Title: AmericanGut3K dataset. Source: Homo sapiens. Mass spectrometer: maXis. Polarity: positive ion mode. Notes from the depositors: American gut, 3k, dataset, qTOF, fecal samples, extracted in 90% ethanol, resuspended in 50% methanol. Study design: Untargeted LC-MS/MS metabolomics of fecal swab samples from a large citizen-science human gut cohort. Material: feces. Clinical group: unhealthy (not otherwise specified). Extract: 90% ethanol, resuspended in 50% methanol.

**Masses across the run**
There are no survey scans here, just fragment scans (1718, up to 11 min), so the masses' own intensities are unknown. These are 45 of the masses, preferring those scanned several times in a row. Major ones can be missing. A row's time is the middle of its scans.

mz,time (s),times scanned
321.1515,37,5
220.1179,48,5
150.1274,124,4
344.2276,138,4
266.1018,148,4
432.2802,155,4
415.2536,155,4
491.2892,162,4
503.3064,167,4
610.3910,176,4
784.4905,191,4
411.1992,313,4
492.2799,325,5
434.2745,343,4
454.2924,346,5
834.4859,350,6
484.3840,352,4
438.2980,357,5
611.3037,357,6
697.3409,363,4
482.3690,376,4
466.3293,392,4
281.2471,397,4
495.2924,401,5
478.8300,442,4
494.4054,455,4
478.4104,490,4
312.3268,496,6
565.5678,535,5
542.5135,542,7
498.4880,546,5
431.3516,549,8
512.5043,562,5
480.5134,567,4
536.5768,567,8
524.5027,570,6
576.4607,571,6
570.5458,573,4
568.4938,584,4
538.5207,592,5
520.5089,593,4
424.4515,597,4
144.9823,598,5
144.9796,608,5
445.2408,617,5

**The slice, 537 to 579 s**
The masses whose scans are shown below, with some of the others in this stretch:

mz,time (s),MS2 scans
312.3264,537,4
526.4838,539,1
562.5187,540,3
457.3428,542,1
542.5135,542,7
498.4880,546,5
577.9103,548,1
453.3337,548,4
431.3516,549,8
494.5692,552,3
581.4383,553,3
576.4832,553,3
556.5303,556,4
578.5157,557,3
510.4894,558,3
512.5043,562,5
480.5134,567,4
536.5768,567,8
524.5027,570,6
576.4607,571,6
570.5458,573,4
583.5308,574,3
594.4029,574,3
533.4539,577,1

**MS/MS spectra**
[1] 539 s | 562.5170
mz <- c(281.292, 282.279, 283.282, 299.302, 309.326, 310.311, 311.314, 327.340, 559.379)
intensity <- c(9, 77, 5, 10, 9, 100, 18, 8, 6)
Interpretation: Likely formula C36H67NO3 ([M+H]+, ion C36H68NO3+). A better scan would help confirm this.
Ranked candidates for C36H67NO3 [M+H]+:
2-(hexadecanoylamino)ethyl (9Z,12Z)-octadeca-9,12-dienoate, CCCCCC=CCC=CCCCCCCCC(=O)OCCNC(=O)CCCCCCCCCCCCCCC, p=0.17
something else, p=0.83
Peaks:
282.279 C18H36NO+
310.311 C20H40NO+

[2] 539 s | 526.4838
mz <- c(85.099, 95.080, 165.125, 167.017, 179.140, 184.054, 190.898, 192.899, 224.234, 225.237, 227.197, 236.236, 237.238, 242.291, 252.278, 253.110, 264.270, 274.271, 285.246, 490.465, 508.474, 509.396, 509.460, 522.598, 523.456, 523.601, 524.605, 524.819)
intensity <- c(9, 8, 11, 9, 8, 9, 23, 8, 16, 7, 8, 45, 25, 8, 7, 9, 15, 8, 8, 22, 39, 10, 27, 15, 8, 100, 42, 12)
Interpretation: Ion formula probably C32H64NO4+. Much of the strong signal is not assigned to this ion.

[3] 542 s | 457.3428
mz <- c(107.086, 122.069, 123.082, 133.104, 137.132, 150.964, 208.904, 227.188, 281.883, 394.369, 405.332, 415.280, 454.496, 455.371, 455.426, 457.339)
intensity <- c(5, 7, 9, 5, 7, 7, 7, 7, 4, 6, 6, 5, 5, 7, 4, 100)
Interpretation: Ion formula probably C28H45N2O3+. A better scan would help confirm this.

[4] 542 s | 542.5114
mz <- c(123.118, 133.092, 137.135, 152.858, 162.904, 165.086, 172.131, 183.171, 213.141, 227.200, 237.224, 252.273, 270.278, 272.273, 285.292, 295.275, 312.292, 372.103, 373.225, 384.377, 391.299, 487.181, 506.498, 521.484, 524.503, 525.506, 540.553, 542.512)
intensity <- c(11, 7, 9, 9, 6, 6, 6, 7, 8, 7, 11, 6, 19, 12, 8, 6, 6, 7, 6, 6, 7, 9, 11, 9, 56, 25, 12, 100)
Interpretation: Ion formula C33H68NO4+; adduct and structure open. A better scan would help confirm this.

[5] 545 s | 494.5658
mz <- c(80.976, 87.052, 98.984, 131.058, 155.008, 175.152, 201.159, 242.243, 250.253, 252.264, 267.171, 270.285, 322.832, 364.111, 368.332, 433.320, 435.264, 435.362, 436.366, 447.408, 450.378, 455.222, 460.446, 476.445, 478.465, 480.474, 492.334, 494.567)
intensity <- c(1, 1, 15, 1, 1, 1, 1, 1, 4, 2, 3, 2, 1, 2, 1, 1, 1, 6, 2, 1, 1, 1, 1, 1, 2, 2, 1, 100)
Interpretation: Ion formula probably C34H72N+.

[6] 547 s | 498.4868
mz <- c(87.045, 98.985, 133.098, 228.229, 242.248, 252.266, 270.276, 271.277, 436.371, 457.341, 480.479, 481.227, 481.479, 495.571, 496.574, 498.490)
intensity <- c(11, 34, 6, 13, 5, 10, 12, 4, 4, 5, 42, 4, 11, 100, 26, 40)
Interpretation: Ion formula C31H64NO3+; adduct and structure open. Much of the strong signal is not assigned to this ion.

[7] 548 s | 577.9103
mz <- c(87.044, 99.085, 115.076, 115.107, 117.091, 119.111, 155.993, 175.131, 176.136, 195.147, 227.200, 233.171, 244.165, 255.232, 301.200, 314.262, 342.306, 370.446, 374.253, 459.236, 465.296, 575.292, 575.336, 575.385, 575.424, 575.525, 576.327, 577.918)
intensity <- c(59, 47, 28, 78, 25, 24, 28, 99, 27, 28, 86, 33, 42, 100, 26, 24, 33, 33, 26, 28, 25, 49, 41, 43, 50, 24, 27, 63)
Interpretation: By mass alone: 117.091 C6H13O2+, 115.076 C6H11O2+, 87.044 C4H7O2+.

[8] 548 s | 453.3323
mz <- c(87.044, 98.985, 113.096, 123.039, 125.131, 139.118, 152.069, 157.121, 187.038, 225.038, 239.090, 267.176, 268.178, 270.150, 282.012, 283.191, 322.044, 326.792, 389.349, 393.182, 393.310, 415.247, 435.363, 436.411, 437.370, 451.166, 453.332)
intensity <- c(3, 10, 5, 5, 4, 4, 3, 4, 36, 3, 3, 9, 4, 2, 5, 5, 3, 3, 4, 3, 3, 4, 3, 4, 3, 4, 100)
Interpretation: Ion formula probably C23H50O6P+. A better scan would help confirm this.

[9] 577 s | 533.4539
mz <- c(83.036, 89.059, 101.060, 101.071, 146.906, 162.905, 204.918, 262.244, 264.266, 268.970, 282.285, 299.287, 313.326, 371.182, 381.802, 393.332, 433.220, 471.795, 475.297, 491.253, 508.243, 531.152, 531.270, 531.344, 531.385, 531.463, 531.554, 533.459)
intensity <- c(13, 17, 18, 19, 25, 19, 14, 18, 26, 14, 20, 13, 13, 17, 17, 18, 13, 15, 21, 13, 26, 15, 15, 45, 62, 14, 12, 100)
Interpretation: By mass alone: 101.071 C4H9N2O+, 101.060 C5H9O2+, 89.059 C4H9O2+. Often a marker: 89.059 (polyethylene glycol unit); isomers are possible.

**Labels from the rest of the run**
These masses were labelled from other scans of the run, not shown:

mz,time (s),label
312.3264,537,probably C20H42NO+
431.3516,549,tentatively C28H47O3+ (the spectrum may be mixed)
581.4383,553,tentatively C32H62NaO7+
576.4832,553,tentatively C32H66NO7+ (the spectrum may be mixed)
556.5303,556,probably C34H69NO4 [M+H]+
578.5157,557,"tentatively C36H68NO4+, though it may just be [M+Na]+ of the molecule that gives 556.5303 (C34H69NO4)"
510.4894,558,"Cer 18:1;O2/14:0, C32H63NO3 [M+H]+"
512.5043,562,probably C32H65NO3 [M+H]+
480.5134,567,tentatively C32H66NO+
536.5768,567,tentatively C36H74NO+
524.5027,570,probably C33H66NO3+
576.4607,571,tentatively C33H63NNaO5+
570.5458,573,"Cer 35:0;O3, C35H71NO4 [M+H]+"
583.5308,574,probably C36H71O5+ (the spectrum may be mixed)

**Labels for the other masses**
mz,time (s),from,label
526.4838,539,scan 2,tentatively C32H64NO4+ (the spectrum may be mixed)
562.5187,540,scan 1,probably C36H67NO3 [M+H]+
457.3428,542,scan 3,tentatively C28H45N2O3+
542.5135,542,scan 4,probably C33H68NO4+
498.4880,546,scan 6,probably C31H64NO3+ (the spectrum may be mixed)
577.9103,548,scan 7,unassigned
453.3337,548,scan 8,tentatively C23H50O6P+
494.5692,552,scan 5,tentatively C34H72N+
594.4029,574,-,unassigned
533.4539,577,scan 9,unassigned